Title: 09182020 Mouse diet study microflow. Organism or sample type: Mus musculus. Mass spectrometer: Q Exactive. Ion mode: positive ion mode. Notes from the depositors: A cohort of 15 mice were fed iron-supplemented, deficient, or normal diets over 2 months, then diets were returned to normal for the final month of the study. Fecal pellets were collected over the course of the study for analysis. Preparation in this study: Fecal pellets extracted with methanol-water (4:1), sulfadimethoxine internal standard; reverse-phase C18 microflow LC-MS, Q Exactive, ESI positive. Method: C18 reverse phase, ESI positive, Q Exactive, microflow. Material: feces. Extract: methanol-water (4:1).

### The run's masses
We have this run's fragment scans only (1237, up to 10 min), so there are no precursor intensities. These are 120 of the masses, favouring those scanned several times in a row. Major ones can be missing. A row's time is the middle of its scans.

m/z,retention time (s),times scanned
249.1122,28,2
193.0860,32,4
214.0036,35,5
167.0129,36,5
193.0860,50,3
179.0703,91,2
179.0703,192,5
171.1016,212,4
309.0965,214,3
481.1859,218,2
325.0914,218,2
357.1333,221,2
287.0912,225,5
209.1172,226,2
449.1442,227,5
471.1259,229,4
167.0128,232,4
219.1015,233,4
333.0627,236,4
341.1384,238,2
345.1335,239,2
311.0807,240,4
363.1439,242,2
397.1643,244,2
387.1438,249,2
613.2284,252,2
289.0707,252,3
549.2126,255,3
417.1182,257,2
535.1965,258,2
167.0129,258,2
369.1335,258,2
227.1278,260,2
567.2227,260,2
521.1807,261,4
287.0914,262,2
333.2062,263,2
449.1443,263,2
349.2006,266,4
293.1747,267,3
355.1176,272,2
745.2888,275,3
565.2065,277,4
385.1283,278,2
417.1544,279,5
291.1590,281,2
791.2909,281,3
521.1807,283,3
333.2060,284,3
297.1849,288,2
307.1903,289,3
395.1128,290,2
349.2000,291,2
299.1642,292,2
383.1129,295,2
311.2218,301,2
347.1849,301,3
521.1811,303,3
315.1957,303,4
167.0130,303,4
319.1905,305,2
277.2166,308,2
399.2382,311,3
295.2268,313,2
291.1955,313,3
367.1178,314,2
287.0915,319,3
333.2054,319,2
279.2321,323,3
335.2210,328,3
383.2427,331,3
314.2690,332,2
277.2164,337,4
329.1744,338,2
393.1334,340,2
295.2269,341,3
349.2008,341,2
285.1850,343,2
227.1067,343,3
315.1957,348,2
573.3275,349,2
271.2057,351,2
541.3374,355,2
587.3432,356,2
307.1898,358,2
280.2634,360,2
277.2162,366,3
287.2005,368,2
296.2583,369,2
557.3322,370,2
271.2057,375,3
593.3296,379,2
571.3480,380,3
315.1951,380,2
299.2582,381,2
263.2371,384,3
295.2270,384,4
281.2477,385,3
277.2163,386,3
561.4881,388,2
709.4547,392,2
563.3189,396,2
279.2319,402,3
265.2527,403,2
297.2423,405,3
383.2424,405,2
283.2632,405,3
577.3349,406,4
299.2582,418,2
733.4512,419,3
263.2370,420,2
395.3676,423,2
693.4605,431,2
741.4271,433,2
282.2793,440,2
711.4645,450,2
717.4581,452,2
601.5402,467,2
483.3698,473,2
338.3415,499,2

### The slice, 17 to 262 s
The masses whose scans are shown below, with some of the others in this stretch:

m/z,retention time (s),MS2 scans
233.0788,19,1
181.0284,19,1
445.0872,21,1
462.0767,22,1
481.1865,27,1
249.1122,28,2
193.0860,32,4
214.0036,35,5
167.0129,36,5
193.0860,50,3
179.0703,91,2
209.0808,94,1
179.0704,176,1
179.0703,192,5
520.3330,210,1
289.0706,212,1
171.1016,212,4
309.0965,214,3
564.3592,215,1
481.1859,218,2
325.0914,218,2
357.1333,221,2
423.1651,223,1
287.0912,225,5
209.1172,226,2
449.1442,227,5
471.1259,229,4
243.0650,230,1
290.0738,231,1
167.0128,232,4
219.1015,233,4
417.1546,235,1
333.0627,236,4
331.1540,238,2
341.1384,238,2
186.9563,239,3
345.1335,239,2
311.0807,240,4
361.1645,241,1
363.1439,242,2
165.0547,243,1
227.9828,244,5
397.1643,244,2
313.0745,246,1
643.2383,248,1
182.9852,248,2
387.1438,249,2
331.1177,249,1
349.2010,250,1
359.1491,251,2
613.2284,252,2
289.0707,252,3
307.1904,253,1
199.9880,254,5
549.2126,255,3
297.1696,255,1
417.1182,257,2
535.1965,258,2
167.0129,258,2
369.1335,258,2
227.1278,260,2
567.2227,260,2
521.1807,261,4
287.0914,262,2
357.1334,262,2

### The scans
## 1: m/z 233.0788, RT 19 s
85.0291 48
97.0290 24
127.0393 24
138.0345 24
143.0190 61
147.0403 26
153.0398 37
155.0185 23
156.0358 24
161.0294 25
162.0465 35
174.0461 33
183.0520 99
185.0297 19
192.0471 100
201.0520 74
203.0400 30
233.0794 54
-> Precursor loses CH4O to 201.0520. By mass alone: 127.0393 C6H7O3+, 97.0290 C5H5O2+, 85.0291 C4H5O2+.

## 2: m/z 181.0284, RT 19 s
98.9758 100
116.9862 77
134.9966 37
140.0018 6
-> Likely inorganic or metal-containing ion.

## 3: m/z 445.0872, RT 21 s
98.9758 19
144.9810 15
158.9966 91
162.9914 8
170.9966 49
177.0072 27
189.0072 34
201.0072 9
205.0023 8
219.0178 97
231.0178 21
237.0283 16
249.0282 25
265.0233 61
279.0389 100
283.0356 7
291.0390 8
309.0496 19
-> Precursor loses C6H12O6 to 265.0233.

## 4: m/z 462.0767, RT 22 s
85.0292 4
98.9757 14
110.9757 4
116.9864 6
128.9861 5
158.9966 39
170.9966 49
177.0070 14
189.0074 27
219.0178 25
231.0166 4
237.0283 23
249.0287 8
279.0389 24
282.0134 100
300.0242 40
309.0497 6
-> Precursor loses C6H10O5 to 300.0242, C6H12O6 to 282.0134.

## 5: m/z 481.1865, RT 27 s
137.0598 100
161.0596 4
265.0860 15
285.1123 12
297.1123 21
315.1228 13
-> Tentative composition C27H29O8+.
Peak formulas, by exact mass: 315.1228 C18H19O5+; 297.1123 C18H17O4+; 285.1123 C17H17O4+; 265.0860 C17H13O3+; 161.0596 C10H9O2+; 137.0598 C8H9O2+

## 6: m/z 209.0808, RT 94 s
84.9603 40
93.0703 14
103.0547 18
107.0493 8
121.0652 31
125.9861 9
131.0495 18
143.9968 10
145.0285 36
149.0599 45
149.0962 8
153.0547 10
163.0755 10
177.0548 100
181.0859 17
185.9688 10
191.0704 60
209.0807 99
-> [M+H]+ of C11H12O4; probably Sinapaldehyde, COc1cc(C=CC=O)cc(OC)c1O or a near isomer.
Peak formulas, by exact mass: 209.0807 C11H13O4+ (precursor); 191.0704 C11H11O3+ (loss of H2O); 181.0859 C10H13O3+ (loss of CO); 177.0548 C10H9O3+ (loss of CH4O); 163.0755 C10H11O2+ (loss of CH2O2); 153.0547 C8H9O3+ (loss of C3H4O); 149.0599 C9H9O2+ (loss of C2H4O2); 145.0285 C9H5O2+; 131.0495 C9H7O+ (loss of C2H6O3); 121.0652 C8H9O+ (loss of C3H4O3); 107.0493 C7H7O+; 103.0547 C8H7+; 93.0703 C7H9+
Chance of each structure for C11H12O4 [M+H]+: Sinapaldehyde, COc1cc(C=CC=O)cc(OC)c1O, p=0.24; COc1cc(C2(C=O)CC2)cc(O)c1O, p=0.08; not listed, p=0.68

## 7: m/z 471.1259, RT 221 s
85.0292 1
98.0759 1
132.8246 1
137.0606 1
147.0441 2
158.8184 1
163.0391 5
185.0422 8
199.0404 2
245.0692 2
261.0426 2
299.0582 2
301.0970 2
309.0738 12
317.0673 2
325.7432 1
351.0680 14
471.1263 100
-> Likely formula C22H24O10 ([M+Na]+, ion C22H24NaO10+).
Peak formulas, by exact mass: 471.1263 C22H24NaO10+ (precursor); 309.0738 C16H14NaO5+; 185.0422 C6H10NaO5+; 163.0391 C9H7O3+; 147.0441 C9H7O2+; 137.0606 C8H9O2+; 85.0292 C4H5O2+
Chance of each structure for C22H24O10 [M+Na]+: Sakuranin, COc1cc2c(c(OC3OC(CO)C(O)C(O)C3O)c1)C(=O)CC(c1ccc(O)cc1)O2, p=0.33; COc1cc(O)c(C(=O)C=Cc2ccc(O)cc2)c(OC2OC(CO)C(O)C(O)C2O)c1, p=0.06; COc1cc(OC2OC(CO)C(O)C(O)C2O)cc(O)c1C(=O)C=Cc1ccc(O)cc1, p=0.06; not listed, p=0.55

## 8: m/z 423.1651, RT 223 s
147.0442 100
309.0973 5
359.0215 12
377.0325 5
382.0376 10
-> Likely formula C21H26O9 ([M+H]+, ion C21H27O9+). Class: Cinnamic acids and derivatives.
Peak formulas, by exact mass: 309.0973 C15H17O7+; 147.0442 C9H7O2+
Chance of each structure for C21H26O9 [M+H]+: O=C(C=Cc1ccc(O)cc1)OC1C(CO)OC(OC2CC=CCC2O)C(O)C1O (in silico), p=0.05; O=C(C=Cc1ccc(O)cc1)OC1C(OC2CC=CCC2O)OC(CO)C(O)C1O, p=0.04; O=C(C=Cc1ccc(O)cc1)OC1C(O)C(CO)OC(OC2CC=CCC2O)C1O (in silico), p=0.03; not listed, p=0.88

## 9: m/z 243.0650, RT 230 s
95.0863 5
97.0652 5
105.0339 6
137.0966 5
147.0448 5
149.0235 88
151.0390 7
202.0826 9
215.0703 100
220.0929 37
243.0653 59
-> Likely formula C14H10O4 ([M+H]+, ion C14H11O4+).
Peak formulas, by exact mass: 243.0653 C14H11O4+ (precursor); 215.0703 C13H11O3+ (loss of CO); 151.0390 C8H7O3+ (loss of C6H4O); 149.0235 C8H5O3+ (loss of C6H6O); 147.0448 C9H7O2+ (loss of C5H4O2); 105.0339 C7H5O+
Chance of each structure for C14H10O4 [M+H]+: 6-hydroxy-3-(4-hydroxyphenyl)-3H-1-benzofuran-2-one, O=C1Oc2cc(O)ccc2C1c1ccc(O)cc1, p=0.22; not listed, p=0.78

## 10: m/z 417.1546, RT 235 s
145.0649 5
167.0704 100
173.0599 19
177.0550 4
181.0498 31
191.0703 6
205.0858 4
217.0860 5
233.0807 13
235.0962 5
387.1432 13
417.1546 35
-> [M+H-H2O]+ of C22H26O9; a weak lead is Ciwujiatone, COc1cc(C(=O)C2COC(c3cc(OC)c(O)c(OC)c3)C2CO)cc(OC)c1O or something close to it.
Peak formulas, by exact mass: 417.1546 C22H25O8+ (precursor); 235.0962 C13H15O4+; 233.0807 C13H13O4+; 217.0860 C13H13O3+; 205.0858 C12H13O3+; 191.0703 C11H11O3+; 181.0498 C9H9O4+; 177.0550 C10H9O3+; 173.0599 C11H9O2+; 167.0704 C9H11O3+; 145.0649 C10H9O+
Chance of each structure for C22H26O9 [M+H-H2O]+: Ciwujiatone, COc1cc(C(=O)C2COC(c3cc(OC)c(O)c(OC)c3)C2CO)cc(OC)c1O, p=0.35; COc1cc(C2OCC3C2COC3(O)c2cc(OC)c(O)c(OC)c2)cc(OC)c1O (in silico), p=0.03; not listed, p=0.62

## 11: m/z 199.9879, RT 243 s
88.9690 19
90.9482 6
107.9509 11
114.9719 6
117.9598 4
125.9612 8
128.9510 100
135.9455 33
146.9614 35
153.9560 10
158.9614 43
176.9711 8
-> Likely inorganic or metal-containing ion.

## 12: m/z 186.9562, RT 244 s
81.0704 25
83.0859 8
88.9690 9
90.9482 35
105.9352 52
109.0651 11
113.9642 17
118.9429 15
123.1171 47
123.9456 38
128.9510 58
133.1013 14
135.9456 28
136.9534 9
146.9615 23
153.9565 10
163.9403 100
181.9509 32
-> Likely inorganic or metal-containing ion.

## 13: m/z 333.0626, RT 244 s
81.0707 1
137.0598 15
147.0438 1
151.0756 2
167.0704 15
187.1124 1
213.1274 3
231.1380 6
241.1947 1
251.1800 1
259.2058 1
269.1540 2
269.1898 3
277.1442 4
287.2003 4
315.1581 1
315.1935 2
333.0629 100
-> Likely Sulfadimethoxine, COc1cc(NS(=O)(=O)c2ccc(N)cc2)nc(OC)n1 (C12H14N4O4S, [M+Na]+). Class: Benzene and substituted derivatives. Another ion of the same compound would help confirm this.
Peak formulas, by exact mass: 333.0629 C12H14N4NaO4S+ (precursor); 167.0704 C9H11O3+; 151.0756 C9H11O2+; 147.0438 C9H7O2+; 137.0598 C8H9O2+; 81.0707 C6H9+

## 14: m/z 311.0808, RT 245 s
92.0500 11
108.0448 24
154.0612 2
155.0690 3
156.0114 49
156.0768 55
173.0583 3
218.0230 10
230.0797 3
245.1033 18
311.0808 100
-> Elutes with scan 13, and together they fit one molecule, C12H14N4O4S, as [M+Na]+ there and [M+H]+ here. [M+H]+, C12H14N4O4S, n1c(OC)cc(NS(=O)(=O)c2ccc(N)cc2)nc1OC, Sulfadimethoxine [level 2].
Peak formulas, by exact mass: 311.0808 C12H15N4O4S+ (precursor); 245.1033 C12H13N4O2+ (loss of H2O2S); 218.0230 C6H8N3O4S+ from *S(=O)(=O)Nc1cc(OC)nc(OC)n1; 156.0768 C6H10N3O2+ from *Nc1cc(OC)nc(OC)n1; 156.0114 C6H6NO2S+ from *S(=O)(=O)c1ccc(N)cc1; 154.0612 C6H8N3O2+ from *Nc1cc(OC)nc(OC)n1; 108.0448 C6H6NO+; 92.0500 C6H6N+ from *c1ccc(N)cc1

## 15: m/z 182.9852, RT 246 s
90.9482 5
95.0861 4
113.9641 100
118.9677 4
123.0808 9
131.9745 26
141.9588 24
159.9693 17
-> Likely inorganic or metal-containing ion.

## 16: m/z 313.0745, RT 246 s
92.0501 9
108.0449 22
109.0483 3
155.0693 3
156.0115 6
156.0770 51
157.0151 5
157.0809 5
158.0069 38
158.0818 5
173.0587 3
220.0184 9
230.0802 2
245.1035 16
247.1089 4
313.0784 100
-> By mass alone: 156.0770 C6H10N3O2+, 108.0449 C6H6NO+, 92.0501 C6H6N+.

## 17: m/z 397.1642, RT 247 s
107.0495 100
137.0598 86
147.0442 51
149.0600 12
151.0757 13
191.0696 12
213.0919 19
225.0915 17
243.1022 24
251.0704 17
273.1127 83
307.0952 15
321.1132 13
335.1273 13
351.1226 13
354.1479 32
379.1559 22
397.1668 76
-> Ion formula C23H25O6+; adduct and structure open.
Peak formulas, by exact mass: 397.1668 C23H25O6+ (precursor); 379.1559 C23H23O5+ (loss of H2O); 354.1479 C21H22O5+•; 351.1226 C21H19O5+ (loss of C2H6O); 321.1132 C20H17O4+ (loss of C3H8O2); 273.1127 C16H17O4+; 251.0704 C16H11O3+; 243.1022 C15H15O3+; 225.0915 C15H13O2+; 213.0919 C14H13O2+; 151.0757 C9H11O2+; 149.0600 C9H9O2+; 147.0442 C9H7O2+; 137.0598 C8H9O2+; 107.0495 C7H7O+

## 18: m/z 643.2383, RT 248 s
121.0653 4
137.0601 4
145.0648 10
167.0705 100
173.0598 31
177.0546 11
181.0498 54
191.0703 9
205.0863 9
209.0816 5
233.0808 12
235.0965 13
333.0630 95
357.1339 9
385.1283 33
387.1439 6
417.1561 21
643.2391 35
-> Ion formula C33H39O13+; adduct and structure open.
Peak formulas, by exact mass: 643.2391 C33H39O13+ (precursor); 417.1561 C22H25O8+; 387.1439 C21H23O7+; 385.1283 C21H21O7+; 357.1339 C20H21O6+; 235.0965 C13H15O4+; 233.0808 C13H13O4+; 209.0816 C11H13O4+; 205.0863 C12H13O3+; 191.0703 C11H11O3+; 181.0498 C9H9O4+; 177.0546 C10H9O3+; 173.0598 C11H9O2+; 167.0705 C9H11O3+; 145.0648 C10H9O+; 137.0601 C8H9O2+; 121.0653 C8H9O+

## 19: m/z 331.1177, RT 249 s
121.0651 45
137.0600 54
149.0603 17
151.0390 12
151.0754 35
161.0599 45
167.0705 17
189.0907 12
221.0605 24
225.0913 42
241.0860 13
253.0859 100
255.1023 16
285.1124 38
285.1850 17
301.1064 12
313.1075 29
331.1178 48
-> Likely formula C18H18O6 ([M+H]+, ion C18H19O6+).
Peak formulas, by exact mass: 331.1178 C18H19O6+ (precursor); 313.1075 C18H17O5+ (loss of H2O); 285.1124 C17H17O4+ (loss of CH2O2); 255.1023 C16H15O3+ (loss of C2H4O3); 253.0859 C16H13O3+ (loss of C2H6O3); 241.0860 C15H13O3+ (loss of C3H6O3); 225.0913 C15H13O2+; 221.0605 C15H9O2+; 189.0907 C12H13O2+; 167.0705 C9H11O3+; 161.0599 C10H9O2+; 151.0754 C9H11O2+; 151.0390 C8H7O3+; 149.0603 C9H9O2+; 137.0600 C8H9O2+; 121.0651 C8H9O+

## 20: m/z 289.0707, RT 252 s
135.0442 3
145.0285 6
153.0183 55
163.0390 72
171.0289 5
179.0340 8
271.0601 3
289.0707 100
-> [M+H]+ of C15H12O6; probably Eriodictyol, O=C1CC(c2ccc(O)c(O)c2)Oc2cc(O)cc(O)c21 or a near isomer. Class: Linear 1,3-diarylpropanoids.
Peak formulas, by exact mass: 289.0707 C15H13O6+ (precursor); 271.0601 C15H11O5+ (loss of H2O); 179.0340 C9H7O4+; 171.0289 C7H7O5+; 163.0390 C9H7O3+; 153.0183 C7H5O4+; 145.0285 C9H5O2+; 135.0442 C8H7O2+
Chance of each structure for C15H12O6 [M+H]+: Eriodictyol, O=C1CC(c2ccc(O)c(O)c2)Oc2cc(O)cc(O)c21, p=0.47; 2',3,4,4',6'-pentahydroxychalcone, O=C(C=Cc1ccc(O)c(O)c1)c1c(O)cc(O)cc1O, p=0.22; not listed, p=0.31

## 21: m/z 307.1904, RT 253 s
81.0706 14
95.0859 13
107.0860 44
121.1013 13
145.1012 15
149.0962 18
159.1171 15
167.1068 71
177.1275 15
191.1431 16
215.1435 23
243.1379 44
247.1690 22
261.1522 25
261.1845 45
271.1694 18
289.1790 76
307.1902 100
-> Ion formula C18H27O4+; adduct and structure open.
Peak formulas, by exact mass: 307.1902 C18H27O4+ (precursor); 271.1694 C18H23O2+ (loss of 2 H2O); 261.1845 C17H25O2+ (loss of CH2O2); 247.1690 C16H23O2+ (loss of C2H4O2); 243.1379 C16H19O2+; 215.1435 C15H19O+ (loss of C3H8O3); 191.1431 C13H19O+; 177.1275 C12H17O+; 167.1068 C10H15O2+; 159.1171 C12H15+; 149.0962 C10H13O+; 145.1012 C11H13+; 107.0860 C8H11+; 95.0859 C7H11+; 81.0706 C6H9+

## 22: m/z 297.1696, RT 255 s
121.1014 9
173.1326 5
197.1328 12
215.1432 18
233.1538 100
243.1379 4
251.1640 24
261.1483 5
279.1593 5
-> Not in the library, but it fragments like 8-hydroxy-4-(propan-2-ylidene)-10-oxatricyclo[7.2.1.01,5]dodecane-8-carboxylic acid (CC(C)=C1CCC23COC(C2)C(O)(C(=O)O)CCC13) offset by +30.0106 = +CH2O. Ion C16H25O5+, neutral C16H24O5. Treat the relationship as a lead only.
Peak formulas, by exact mass: 279.1593 C16H23O4+ (loss of H2O); 261.1483 C16H21O3+ (loss of 2 H2O); 251.1640 C15H23O3+ (loss of CH2O2); 243.1379 C16H19O2+ (loss of 3 H2O); 233.1538 C15H21O2+ (loss of CH2O2 + H2O); 215.1432 C15H19O+; 173.1326 C13H17+

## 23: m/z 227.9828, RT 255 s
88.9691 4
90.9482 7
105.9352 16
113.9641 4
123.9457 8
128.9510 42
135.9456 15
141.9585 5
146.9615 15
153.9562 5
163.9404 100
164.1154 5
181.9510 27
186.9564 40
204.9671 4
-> Likely inorganic or metal-containing ion.

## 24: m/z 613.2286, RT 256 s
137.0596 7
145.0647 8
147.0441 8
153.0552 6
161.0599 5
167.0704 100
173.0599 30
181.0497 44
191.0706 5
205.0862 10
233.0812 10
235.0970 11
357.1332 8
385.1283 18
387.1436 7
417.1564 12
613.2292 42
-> Tentative composition C32H37O12+.
Peak formulas, by exact mass: 613.2292 C32H37O12+ (precursor); 417.1564 C22H25O8+; 387.1436 C21H23O7+; 385.1283 C21H21O7+; 357.1332 C20H21O6+; 235.0970 C13H15O4+; 233.0812 C13H13O4+; 205.0862 C12H13O3+; 191.0706 C11H11O3+; 181.0497 C9H9O4+; 173.0599 C11H9O2+; 167.0704 C9H11O3+; 161.0599 C10H9O2+; 153.0552 C8H9O3+; 147.0441 C9H7O2+; 145.0647 C10H9O+; 137.0596 C8H9O2+

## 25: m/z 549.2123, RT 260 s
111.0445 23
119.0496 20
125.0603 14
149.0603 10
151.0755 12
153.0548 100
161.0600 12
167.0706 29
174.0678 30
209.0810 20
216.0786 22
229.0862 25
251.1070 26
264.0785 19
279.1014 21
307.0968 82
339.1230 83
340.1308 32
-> Tentative composition C31H33O9+.
Peak formulas, by exact mass: 340.1308 C20H20O5+•; 339.1230 C20H19O5+; 307.0968 C19H15O4+; 279.1014 C18H15O3+; 264.0785 C17H12O3+•; 251.1070 C17H15O2+; 229.0862 C14H13O3+; 216.0786 C13H12O3+•; 209.0810 C11H13O4+; 174.0678 C11H10O2+•; 167.0706 C9H11O3+; 161.0600 C10H9O2+; 153.0548 C8H9O3+; 151.0755 C9H11O2+; 149.0603 C9H9O2+; 125.0603 C7H9O2+; 119.0496 C8H7O+; 111.0445 C6H7O2+

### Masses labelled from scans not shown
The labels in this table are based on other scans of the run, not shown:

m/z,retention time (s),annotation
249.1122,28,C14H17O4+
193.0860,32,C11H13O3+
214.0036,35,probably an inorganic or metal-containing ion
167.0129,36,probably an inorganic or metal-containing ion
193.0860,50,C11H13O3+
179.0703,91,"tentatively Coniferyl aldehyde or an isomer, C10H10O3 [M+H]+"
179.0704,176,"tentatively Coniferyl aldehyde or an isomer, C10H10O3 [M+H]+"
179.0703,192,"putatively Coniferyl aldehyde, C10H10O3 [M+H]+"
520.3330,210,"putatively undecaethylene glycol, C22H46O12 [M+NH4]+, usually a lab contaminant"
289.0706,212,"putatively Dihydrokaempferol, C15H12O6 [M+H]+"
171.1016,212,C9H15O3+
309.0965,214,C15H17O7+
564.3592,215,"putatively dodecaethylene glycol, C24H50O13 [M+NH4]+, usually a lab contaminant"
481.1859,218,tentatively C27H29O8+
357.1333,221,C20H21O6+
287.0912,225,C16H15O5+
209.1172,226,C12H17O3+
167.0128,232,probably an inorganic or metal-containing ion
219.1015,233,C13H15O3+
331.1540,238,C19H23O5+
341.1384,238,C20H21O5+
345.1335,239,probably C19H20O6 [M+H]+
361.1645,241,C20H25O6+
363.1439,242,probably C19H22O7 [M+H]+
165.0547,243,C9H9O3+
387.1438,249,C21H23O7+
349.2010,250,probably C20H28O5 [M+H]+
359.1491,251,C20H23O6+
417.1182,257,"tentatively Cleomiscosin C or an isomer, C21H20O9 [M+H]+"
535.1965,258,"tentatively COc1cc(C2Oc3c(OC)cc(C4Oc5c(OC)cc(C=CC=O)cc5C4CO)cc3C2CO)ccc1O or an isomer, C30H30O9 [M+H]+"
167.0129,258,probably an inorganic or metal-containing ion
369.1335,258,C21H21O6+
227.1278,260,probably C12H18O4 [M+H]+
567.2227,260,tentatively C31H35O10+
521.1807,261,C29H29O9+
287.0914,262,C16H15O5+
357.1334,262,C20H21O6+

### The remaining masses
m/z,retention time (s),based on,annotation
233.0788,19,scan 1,no label
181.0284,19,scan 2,probably an inorganic or metal-containing ion
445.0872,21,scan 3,no label
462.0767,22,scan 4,no label
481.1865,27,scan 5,tentatively C27H29O8+
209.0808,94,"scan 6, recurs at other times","likely Sinapaldehyde or an isomer, C11H12O4 [M+H]+ (perhaps background, or a peak's tail)"
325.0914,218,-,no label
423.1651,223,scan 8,probably C21H26O9 [M+H]+
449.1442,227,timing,probably [M+H]+ of the molecule that gives 471.1259 (C22H24O10)
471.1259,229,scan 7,probably C22H24O10 [M+Na]+
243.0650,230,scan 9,probably C14H10O4 [M+H]+
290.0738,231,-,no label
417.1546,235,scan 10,"tentatively Ciwujiatone or an isomer, C22H26O9 [M+H-H2O]+"
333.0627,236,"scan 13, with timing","probably [M+Na]+ of the molecule that gives 311.0807 (putatively Sulfadimethoxine), often an added standard"
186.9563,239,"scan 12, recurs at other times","probably an inorganic or metal-containing ion (perhaps background, or a peak's tail)"
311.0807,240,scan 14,"putatively Sulfadimethoxine, C12H14N4O4S [M+H]+, often an added standard"
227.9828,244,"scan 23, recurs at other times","probably an inorganic or metal-containing ion (perhaps background, or a peak's tail)"
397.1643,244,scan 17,C23H25O6+
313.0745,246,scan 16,no label
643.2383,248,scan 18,C33H39O13+
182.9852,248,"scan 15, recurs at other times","probably an inorganic or metal-containing ion (perhaps background, or a peak's tail)"
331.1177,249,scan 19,probably C18H18O6 [M+H]+
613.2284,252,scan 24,tentatively C32H37O12+
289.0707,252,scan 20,"likely Eriodictyol or an isomer, C15H12O6 [M+H]+"
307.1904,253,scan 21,C18H27O4+
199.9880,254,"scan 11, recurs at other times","probably an inorganic or metal-containing ion (perhaps background, or a peak's tail)"
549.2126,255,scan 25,tentatively C31H33O9+
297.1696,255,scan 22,C16H25O5+

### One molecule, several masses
- At 229 s, 2 masses probably come from one molecule, C22H24O10: 471.1259 [M+Na]+ and 449.1442 [M+H]+.
- At 240 s, 2 masses probably come from one molecule, putatively Sulfadimethoxine (C12H14N4O4S), often an added standard: 311.0807 [M+H]+ and 333.0627 [M+Na]+.